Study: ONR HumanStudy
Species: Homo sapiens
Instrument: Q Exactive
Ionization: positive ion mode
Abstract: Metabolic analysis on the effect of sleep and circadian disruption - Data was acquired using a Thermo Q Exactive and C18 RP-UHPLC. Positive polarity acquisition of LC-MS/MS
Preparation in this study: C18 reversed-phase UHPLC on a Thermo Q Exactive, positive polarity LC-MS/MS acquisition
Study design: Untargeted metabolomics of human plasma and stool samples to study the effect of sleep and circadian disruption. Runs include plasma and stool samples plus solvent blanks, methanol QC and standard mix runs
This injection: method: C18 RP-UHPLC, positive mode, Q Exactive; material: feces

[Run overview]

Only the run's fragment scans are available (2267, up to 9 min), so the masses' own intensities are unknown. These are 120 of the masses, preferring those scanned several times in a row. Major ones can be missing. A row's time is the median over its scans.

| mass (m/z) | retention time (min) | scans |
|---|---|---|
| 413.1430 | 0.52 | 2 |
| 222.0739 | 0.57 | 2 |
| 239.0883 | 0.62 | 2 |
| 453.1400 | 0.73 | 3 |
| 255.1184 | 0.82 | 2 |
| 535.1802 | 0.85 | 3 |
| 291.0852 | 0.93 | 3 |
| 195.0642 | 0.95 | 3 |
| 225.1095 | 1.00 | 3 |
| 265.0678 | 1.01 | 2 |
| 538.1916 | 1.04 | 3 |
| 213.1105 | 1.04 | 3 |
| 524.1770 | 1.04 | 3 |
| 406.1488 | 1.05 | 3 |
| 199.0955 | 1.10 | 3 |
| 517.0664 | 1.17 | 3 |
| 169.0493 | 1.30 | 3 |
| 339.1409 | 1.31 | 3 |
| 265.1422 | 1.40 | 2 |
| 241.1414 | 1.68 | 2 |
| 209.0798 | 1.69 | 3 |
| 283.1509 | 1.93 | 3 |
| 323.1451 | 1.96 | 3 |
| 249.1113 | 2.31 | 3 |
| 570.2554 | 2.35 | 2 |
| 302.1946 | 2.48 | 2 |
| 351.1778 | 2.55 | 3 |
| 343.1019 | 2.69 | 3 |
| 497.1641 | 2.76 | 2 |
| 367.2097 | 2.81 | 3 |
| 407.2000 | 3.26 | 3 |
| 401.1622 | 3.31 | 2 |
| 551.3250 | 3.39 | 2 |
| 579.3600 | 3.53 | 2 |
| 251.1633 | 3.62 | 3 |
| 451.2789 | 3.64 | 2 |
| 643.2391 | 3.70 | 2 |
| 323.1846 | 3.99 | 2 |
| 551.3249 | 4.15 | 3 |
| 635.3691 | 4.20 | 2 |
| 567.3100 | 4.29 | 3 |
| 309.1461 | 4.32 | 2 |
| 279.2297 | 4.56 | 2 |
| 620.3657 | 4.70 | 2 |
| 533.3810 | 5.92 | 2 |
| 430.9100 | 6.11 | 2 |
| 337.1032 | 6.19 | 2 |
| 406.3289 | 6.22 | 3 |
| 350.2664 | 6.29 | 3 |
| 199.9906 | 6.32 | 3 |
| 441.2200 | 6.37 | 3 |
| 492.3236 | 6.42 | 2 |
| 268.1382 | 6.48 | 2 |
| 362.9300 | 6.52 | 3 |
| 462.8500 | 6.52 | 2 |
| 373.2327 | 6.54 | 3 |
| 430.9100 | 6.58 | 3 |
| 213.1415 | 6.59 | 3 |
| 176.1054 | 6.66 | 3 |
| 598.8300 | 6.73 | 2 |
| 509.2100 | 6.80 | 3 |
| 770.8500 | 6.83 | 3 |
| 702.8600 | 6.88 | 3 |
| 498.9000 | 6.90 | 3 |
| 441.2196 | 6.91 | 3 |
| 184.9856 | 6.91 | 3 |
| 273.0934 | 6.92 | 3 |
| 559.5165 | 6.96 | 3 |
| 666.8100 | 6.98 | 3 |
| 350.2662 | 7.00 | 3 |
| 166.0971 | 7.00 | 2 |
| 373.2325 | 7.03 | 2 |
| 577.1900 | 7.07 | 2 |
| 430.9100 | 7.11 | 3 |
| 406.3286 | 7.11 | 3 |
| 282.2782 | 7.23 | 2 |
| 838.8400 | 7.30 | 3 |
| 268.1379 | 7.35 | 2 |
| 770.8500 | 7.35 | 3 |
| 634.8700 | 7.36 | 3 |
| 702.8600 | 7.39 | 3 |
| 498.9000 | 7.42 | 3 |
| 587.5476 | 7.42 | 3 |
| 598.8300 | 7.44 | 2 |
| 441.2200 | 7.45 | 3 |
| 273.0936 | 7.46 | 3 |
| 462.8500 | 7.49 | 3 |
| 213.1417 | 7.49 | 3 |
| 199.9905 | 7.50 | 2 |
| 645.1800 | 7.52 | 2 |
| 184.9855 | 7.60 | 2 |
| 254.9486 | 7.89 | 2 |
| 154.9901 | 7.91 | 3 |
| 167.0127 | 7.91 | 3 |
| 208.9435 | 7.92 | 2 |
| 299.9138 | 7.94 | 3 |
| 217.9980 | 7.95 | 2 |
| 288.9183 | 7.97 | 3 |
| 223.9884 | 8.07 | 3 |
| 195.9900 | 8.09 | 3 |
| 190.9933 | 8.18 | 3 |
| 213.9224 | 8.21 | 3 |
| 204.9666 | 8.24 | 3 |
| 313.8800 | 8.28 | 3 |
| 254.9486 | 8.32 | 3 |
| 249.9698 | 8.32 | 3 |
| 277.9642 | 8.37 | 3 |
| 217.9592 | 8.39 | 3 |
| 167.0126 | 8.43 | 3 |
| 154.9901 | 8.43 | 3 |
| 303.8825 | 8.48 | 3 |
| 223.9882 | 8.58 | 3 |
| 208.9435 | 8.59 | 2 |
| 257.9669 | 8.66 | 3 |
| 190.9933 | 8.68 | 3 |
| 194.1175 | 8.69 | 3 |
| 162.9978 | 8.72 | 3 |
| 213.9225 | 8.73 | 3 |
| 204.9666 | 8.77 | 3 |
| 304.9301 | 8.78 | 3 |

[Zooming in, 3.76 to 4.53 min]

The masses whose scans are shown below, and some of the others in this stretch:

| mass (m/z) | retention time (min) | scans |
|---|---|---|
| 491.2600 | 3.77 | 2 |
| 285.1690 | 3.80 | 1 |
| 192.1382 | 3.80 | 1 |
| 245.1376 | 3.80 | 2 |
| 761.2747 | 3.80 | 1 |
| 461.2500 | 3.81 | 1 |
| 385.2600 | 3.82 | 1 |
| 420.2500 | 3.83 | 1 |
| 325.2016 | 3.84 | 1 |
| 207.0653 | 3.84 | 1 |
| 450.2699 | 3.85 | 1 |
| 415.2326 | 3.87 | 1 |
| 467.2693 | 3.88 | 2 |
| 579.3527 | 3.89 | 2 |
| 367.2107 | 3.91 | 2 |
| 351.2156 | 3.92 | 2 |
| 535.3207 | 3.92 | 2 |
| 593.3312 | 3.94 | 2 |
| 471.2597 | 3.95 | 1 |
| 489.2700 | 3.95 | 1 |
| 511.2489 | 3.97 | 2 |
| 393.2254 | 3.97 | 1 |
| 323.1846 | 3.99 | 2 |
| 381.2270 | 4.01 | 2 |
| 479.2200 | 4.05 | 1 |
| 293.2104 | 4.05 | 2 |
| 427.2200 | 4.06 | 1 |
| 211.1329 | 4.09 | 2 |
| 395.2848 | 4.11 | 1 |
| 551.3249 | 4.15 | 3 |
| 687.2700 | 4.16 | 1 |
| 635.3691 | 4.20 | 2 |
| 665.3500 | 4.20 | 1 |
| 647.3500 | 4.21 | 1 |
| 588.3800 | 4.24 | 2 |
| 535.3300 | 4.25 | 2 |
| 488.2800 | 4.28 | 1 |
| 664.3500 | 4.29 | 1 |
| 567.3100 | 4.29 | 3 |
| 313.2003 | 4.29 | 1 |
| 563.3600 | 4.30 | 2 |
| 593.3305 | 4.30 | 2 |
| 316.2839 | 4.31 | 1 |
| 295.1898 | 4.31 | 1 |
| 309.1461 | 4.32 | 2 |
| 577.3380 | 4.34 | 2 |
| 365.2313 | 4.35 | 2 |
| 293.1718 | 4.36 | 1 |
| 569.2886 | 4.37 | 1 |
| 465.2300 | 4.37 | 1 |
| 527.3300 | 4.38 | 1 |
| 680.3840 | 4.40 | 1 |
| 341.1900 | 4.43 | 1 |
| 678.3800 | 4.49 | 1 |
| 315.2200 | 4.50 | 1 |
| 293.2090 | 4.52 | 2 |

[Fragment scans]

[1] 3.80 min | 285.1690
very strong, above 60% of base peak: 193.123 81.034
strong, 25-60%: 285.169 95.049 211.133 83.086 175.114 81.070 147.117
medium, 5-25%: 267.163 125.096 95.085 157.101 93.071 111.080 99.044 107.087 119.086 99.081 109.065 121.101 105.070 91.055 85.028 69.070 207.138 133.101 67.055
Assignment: C15H25O5+; most likely C15H24O5 as [M+H]+. No structure assigned.
Peaks:
m/z 67.055 C5H7+
m/z 69.070 C5H9+
m/z 81.034 C5H5O+
m/z 81.070 C6H9+
m/z 83.086 C6H11+
m/z 85.028 C4H5O2+
m/z 91.055 C7H7+ (loss of C8H18O5)
m/z 93.071 C7H9+ (loss of C8H16O5)
m/z 95.049 C6H7O+ (loss of C9H18O4)
m/z 95.085 C7H11+ (loss of C8H14O5)
m/z 99.044 C5H7O2+ (loss of C10H18O3)
m/z 99.081 C6H11O+ (loss of C9H14O4)
m/z 105.070 C8H9+ (loss of C7H16O5)
m/z 107.087 C8H11+ (loss of C7H14O5)
m/z 109.065 C7H9O+ (loss of C8H16O4)
m/z 111.080 C7H11O+ (loss of C8H14O4)
m/z 119.086 C9H11+ (loss of C6H14O5)
m/z 121.101 C9H13+ (loss of C6H12O5)
m/z 133.101 C10H13+ (loss of C5H12O5)
m/z 147.117 C11H15+ (loss of C4H10O5)
m/z 157.101 C12H13+
m/z 193.123 C12H17O2+ (loss of C3H8O3)
m/z 207.138 C13H19O2+ (loss of C2H6O3)
m/z 211.133 C12H19O3+ (loss of C3H6O2)
m/z 285.169 C15H25O5+ (precursor)
Structure candidates for C15H24O5 [M+H]+, most likely first:
O=C(CCCCCCCc1ccco1)OCC(O)CO (in silico), p=0.11
CCC=CCC1C(=O)CCC1CC(=O)OCC(O)CO, p=0.10
something else, p=0.79

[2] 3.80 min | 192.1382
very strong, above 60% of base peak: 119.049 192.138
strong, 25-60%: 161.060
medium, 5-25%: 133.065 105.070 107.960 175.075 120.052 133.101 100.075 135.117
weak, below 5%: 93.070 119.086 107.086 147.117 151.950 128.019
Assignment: Composition C12H18NO+; not identified further.
Peaks:
m/z 93.070 C7H9+ (loss of C5H9NO)
m/z 100.075 C5H10NO+ (loss of C7H8)
m/z 105.070 C8H9+ (loss of C4H9NO)
m/z 107.086 C8H11+ (loss of C4H7NO)
m/z 119.049 C8H7O+ (loss of C4H11N)
m/z 119.086 C9H11+ (loss of C3H7NO)
m/z 133.065 C9H9O+ (loss of C3H9N)
m/z 133.101 C10H13+ (loss of C2H5NO)
m/z 135.117 C10H15+ (loss of C2H3NO)
m/z 147.117 C11H15+ (loss of CH3NO)
m/z 192.138 C12H18NO+ (precursor)

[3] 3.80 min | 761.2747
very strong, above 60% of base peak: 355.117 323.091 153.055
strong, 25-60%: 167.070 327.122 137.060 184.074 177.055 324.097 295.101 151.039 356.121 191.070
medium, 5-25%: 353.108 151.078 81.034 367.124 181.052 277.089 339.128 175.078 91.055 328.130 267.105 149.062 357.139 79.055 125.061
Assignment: By mass alone: 91.055 C7H7+, 81.034 C5H5O+, 79.055 C6H7+. Often a marker: 91.055 (benzyl or tropylium); isomers are possible.

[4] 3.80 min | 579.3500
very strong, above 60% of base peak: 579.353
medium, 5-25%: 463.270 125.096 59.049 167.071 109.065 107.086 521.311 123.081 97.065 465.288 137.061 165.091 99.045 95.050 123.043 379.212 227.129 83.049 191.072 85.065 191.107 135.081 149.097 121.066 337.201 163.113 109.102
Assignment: By mass alone: 163.113 C11H15O+, 149.097 C10H13O+, 121.066 C8H9O+, 109.102 C8H13+, 107.086 C8H11+, 59.049 C3H7O+. Tentative formulas, best first: C32H51O9+ 0.26.

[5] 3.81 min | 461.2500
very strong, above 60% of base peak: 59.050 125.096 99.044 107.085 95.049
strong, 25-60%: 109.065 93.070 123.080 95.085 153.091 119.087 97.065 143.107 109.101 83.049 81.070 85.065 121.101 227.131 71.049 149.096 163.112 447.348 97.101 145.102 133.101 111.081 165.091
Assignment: C26H37O7+; most likely C26H36O7 as [M+H]+. No structure assigned. This scan alone may not settle the call.
Peaks:
m/z 59.050 C3H7O+
m/z 71.049 C4H7O+
m/z 81.070 C6H9+
m/z 83.049 C5H7O+
m/z 85.065 C5H9O+
m/z 93.070 C7H9+
m/z 95.049 C6H7O+
m/z 95.085 C7H11+
m/z 97.065 C6H9O+
m/z 97.101 C7H13+
m/z 99.044 C5H7O2+
m/z 107.085 C8H11+
m/z 109.065 C7H9O+
m/z 109.101 C8H13+
m/z 111.081 C7H11O+
m/z 121.101 C9H13+
m/z 133.101 C10H13+
m/z 143.107 C8H15O2+
m/z 145.102 C11H13+
m/z 149.096 C10H13O+
m/z 153.091 C9H13O2+
m/z 163.112 C11H15O+
m/z 165.091 C10H13O2+

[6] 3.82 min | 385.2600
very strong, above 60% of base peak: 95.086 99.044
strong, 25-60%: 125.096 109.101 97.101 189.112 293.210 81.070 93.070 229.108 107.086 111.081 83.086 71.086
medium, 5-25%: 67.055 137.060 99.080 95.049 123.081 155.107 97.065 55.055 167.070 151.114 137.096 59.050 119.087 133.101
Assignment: Ion formula probably C21H37O6+.
Peaks:
m/z 55.055 C4H7+
m/z 59.050 C3H7O+
m/z 67.055 C5H7+
m/z 71.086 C5H11+
m/z 81.070 C6H9+
m/z 83.086 C6H11+
m/z 93.070 C7H9+
m/z 95.049 C6H7O+
m/z 95.086 C7H11+
m/z 97.065 C6H9O+
m/z 97.101 C7H13+
m/z 99.044 C5H7O2+
m/z 99.080 C6H11O+
m/z 107.086 C8H11+
m/z 109.101 C8H13+
m/z 111.081 C7H11O+
m/z 133.101 C10H13+
m/z 137.060 C8H9O2+
m/z 137.096 C9H13O+
m/z 155.107 C9H15O2+
m/z 167.070 C9H11O3+
m/z 189.112 C9H17O4+ (loss of C12H20O2)
m/z 229.108 C11H17O5+ (loss of C10H20O)
m/z 293.210 C18H29O3+ (loss of C3H8O3)

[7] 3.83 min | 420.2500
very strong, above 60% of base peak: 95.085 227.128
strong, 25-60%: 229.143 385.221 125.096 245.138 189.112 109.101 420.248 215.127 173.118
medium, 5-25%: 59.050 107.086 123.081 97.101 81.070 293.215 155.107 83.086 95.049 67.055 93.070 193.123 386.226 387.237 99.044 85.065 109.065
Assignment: By mass alone: 109.101 C8H13+, 107.086 C8H11+, 97.101 C7H13+, 95.085 C7H11+, 93.070 C7H9+, 83.086 C6H11+, 81.070 C6H9+, 67.055 C5H7+, 59.050 C3H7O+. Tentative formulas, best first: C22H34N3O5+ 0.08.

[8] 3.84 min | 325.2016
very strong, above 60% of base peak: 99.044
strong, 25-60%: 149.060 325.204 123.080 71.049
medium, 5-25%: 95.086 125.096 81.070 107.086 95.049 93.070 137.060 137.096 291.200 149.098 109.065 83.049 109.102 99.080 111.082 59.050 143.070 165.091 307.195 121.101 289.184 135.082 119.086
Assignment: C18H29O5+; most likely C18H28O5 as [M+H]+. No structure assigned.
Peaks:
m/z 59.050 C3H7O+
m/z 71.049 C4H7O+
m/z 81.070 C6H9+
m/z 83.049 C5H7O+
m/z 93.070 C7H9+
m/z 95.049 C6H7O+
m/z 95.086 C7H11+
m/z 99.044 C5H7O2+
m/z 99.080 C6H11O+
m/z 107.086 C8H11+
m/z 109.065 C7H9O+
m/z 111.082 C7H11O+
m/z 119.086 C9H11+
m/z 121.101 C9H13+
m/z 137.060 C8H9O2+ (loss of C10H20O3)
m/z 137.096 C9H13O+ (loss of C9H16O4)
m/z 143.070 C7H11O3+ (loss of C11H18O2)
m/z 149.060 C9H9O2+ (loss of C9H20O3)
m/z 165.091 C10H13O2+ (loss of C8H16O3)
m/z 325.204 C18H29O5+ (precursor)
Structure candidates for C18H28O5 [M+H]+, most likely first:
Hymeglusin, CC(=CC(=O)O)C=C(C)CC(C)CCCCC1OC(=O)C1CO, p=0.09
CC12CC3OCCCC3OC1CC1OC3CCCOC3CC1O2, p=0.05
something else, p=0.86

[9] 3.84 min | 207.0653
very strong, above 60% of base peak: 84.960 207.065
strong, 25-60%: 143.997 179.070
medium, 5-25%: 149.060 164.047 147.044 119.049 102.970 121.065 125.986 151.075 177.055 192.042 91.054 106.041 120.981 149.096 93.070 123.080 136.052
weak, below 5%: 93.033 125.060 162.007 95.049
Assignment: Ion formula probably C11H11O4+.

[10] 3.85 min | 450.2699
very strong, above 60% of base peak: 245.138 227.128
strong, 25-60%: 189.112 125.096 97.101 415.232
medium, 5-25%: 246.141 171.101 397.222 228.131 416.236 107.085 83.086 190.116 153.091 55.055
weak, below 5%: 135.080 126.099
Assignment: Ion formula probably C21H40NO9+.
Peaks:
m/z 55.055 C4H7+
m/z 83.086 C6H11+
m/z 97.101 C7H13+
m/z 107.085 C8H11+
m/z 153.091 C9H13O2+
m/z 171.101 C9H15O3+
m/z 189.112 C9H17O4+
m/z 227.128 C12H19O4+
m/z 245.138 C12H21O5+
m/z 397.222 C21H33O7+ (loss of 2 H2O + NH3)
m/z 415.232 C21H35O8+ (loss of H2O + NH3)

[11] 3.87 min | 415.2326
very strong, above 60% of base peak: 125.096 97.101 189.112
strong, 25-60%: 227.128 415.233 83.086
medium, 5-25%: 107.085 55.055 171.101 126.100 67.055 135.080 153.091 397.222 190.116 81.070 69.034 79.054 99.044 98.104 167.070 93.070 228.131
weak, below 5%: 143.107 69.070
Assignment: Composition C21H35O8+; not identified further.
Peaks:
m/z 55.055 C4H7+
m/z 67.055 C5H7+
m/z 69.034 C4H5O+
m/z 69.070 C5H9+
m/z 79.054 C6H7+
m/z 81.070 C6H9+
m/z 83.086 C6H11+
m/z 93.070 C7H9+
m/z 97.101 C7H13+
m/z 99.044 C5H7O2+
m/z 107.085 C8H11+
m/z 143.107 C8H15O2+
m/z 153.091 C9H13O2+
m/z 167.070 C9H11O3+
m/z 171.101 C9H15O3+
m/z 189.112 C9H17O4+
m/z 227.128 C12H19O4+ (loss of C9H16O4)
m/z 397.222 C21H33O7+ (loss of H2O)
m/z 415.233 C21H35O8+ (precursor)

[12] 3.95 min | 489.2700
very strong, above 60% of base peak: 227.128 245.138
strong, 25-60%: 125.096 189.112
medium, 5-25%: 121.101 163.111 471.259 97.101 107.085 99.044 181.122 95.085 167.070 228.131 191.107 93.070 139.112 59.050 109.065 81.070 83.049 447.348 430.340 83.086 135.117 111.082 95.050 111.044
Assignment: Composition C24H41O10+; not identified further.
Peaks:
m/z 59.050 C3H7O+
m/z 81.070 C6H9+
m/z 83.049 C5H7O+
m/z 83.086 C6H11+
m/z 93.070 C7H9+
m/z 95.050 C6H7O+
m/z 95.085 C7H11+
m/z 97.101 C7H13+
m/z 99.044 C5H7O2+
m/z 107.085 C8H11+
m/z 109.065 C7H9O+
m/z 111.044 C6H7O2+
m/z 111.082 C7H11O+
m/z 121.101 C9H13+
m/z 135.117 C10H15+
m/z 139.112 C9H15O+
m/z 163.111 C11H15O+
m/z 167.070 C9H11O3+
m/z 181.122 C11H17O2+
m/z 189.112 C9H17O4+
m/z 191.107 C12H15O2+
m/z 227.128 C12H19O4+
m/z 245.138 C12H21O5+
m/z 471.259 C24H39O9+ (loss of H2O)

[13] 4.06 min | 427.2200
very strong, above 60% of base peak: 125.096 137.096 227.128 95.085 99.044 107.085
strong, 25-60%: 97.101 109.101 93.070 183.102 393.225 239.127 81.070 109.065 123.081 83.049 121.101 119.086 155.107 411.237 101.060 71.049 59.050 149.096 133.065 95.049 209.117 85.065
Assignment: By mass alone: 121.101 C9H13+, 119.086 C9H11+, 109.101 C8H13+, 107.085 C8H11+, 97.101 C7H13+, 95.085 C7H11+, 93.070 C7H9+, 81.070 C6H9+, 59.050 C3H7O+.

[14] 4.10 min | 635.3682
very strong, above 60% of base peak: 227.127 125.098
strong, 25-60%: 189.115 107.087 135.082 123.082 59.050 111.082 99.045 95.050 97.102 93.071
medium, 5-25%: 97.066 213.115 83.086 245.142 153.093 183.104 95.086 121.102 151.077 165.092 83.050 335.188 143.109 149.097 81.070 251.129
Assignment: By mass alone: 121.102 C9H13+, 111.082 C7H11O+, 107.087 C8H11+, 99.045 C5H7O2+, 97.102 C7H13+, 97.066 C6H9O+, 95.086 C7H11+, 95.050 C6H7O+, 93.071 C7H9+, 83.086 C6H11+, 83.050 C5H7O+, 81.070 C6H9+, 59.050 C3H7O+.

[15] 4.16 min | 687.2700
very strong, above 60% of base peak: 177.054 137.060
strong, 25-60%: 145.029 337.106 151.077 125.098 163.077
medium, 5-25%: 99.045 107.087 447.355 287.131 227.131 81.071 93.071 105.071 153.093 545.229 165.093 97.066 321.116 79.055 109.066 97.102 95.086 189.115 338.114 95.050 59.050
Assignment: By mass alone: 107.087 C8H11+, 99.045 C5H7O2+, 97.102 C7H13+, 97.066 C6H9O+, 95.086 C7H11+, 93.071 C7H9+, 81.071 C6H9+, 79.055 C6H7+, 59.050 C3H7O+.

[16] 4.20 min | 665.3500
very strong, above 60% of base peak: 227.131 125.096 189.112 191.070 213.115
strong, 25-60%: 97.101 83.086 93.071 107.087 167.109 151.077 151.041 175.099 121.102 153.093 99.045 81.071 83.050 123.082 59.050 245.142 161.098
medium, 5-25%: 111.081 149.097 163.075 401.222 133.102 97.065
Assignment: By mass alone: 133.102 C10H13+, 121.102 C9H13+, 111.081 C7H11O+, 107.087 C8H11+, 99.045 C5H7O2+, 97.101 C7H13+, 97.065 C6H9O+, 93.071 C7H9+, 83.086 C6H11+, 83.050 C5H7O+, 81.071 C6H9+, 59.050 C3H7O+.

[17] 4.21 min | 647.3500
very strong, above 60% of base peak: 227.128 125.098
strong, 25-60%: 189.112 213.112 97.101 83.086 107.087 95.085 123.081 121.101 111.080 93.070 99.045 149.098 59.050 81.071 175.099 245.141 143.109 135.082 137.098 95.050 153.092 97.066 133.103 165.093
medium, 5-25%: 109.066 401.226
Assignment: By mass alone: 121.101 C9H13+, 109.066 C7H9O+, 107.087 C8H11+, 99.045 C5H7O2+, 97.101 C7H13+, 95.085 C7H11+, 93.070 C7H9+, 83.086 C6H11+, 81.071 C6H9+, 59.050 C3H7O+.

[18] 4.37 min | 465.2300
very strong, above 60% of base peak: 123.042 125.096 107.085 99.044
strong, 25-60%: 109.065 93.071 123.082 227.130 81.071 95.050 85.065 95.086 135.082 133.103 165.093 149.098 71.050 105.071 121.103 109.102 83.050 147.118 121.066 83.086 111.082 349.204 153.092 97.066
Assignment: By mass alone: 153.092 C9H13O2+, 121.066 C8H9O+, 109.102 C8H13+, 107.085 C8H11+, 105.071 C8H9+, 97.066 C6H9O+, 95.086 C7H11+, 95.050 C6H7O+, 93.071 C7H9+, 85.065 C5H9O+, 83.086 C6H11+, 83.050 C5H7O+, 81.071 C6H9+, 71.050 C4H7O+.

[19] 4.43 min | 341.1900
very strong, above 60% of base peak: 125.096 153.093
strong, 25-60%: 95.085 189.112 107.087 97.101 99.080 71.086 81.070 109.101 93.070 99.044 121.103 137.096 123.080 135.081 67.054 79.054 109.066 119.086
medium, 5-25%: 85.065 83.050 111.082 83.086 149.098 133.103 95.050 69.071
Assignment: By mass alone: 119.086 C9H11+, 111.082 C7H11O+, 109.101 C8H13+, 109.066 C7H9O+, 107.087 C8H11+, 97.101 C7H13+, 95.085 C7H11+, 95.050 C6H7O+, 93.070 C7H9+, 83.086 C6H11+, 83.050 C5H7O+, 81.070 C6H9+, 79.054 C6H7+, 71.086 C5H11+, 69.071 C5H9+, 67.054 C5H7+.

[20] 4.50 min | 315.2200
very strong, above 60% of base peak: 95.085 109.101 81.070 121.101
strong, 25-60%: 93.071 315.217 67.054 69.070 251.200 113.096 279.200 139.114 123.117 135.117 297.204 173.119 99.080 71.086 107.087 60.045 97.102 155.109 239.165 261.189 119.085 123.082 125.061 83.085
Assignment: Precursor loses 2 H2O to 279.200, 3 H2O to 261.189. By mass alone: 135.117 C10H15+, 123.117 C9H15+, 121.101 C9H13+, 109.101 C8H13+, 107.087 C8H11+, 97.102 C7H13+, 95.085 C7H11+, 93.071 C7H9+, 83.085 C6H11+, 81.070 C6H9+, 71.086 C5H11+, 69.070 C5H9+, 67.054 C5H7+, 60.045 C2H6NO+. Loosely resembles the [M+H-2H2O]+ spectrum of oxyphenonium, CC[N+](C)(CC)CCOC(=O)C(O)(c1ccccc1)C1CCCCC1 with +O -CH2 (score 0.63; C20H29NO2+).

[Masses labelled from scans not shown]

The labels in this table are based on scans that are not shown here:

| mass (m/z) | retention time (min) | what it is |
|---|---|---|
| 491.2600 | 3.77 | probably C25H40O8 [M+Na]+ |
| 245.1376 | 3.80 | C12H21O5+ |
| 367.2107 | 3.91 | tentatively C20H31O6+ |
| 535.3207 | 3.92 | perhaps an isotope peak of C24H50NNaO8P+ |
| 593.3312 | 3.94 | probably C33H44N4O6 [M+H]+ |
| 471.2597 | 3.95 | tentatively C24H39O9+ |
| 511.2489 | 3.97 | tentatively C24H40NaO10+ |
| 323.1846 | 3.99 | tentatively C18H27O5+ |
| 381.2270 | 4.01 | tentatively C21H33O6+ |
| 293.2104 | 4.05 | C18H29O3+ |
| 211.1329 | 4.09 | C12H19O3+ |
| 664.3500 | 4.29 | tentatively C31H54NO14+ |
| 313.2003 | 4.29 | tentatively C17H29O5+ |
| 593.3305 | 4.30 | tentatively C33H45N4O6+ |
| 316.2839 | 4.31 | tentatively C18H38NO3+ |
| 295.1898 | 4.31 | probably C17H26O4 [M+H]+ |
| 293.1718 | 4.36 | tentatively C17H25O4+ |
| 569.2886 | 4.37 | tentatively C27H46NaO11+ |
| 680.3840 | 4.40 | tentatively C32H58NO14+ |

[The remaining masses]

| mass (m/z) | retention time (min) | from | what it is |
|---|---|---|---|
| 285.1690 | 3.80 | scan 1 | probably C15H24O5 [M+H]+ |
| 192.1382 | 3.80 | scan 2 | C12H18NO+ |
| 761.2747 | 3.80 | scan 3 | no label |
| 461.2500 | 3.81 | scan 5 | probably C26H36O7 [M+H]+ |
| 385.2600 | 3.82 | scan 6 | tentatively C21H37O6+ |
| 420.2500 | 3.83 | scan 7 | no label |
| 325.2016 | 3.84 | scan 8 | probably C18H28O5 [M+H]+ |
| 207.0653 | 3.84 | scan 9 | tentatively C11H11O4+ |
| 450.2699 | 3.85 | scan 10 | tentatively C21H40NO9+ |
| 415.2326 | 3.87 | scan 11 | C21H35O8+ |
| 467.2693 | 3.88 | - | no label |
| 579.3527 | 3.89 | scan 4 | no label |
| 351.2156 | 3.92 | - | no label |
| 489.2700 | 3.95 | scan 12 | C24H41O10+ |
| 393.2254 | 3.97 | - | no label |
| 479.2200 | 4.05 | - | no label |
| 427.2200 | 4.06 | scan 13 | no label |
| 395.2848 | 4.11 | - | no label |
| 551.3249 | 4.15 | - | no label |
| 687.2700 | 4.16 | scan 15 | no label |
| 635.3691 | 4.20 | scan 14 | no label |
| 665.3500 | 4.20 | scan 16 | no label |
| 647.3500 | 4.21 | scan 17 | no label |
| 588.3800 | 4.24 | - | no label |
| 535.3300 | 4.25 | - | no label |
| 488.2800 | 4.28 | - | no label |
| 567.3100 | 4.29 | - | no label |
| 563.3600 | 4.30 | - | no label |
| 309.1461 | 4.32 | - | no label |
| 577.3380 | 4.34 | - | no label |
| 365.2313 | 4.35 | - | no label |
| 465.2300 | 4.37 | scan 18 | no label |
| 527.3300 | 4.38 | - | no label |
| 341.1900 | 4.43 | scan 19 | no label |
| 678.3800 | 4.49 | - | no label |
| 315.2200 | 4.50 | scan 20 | no label |
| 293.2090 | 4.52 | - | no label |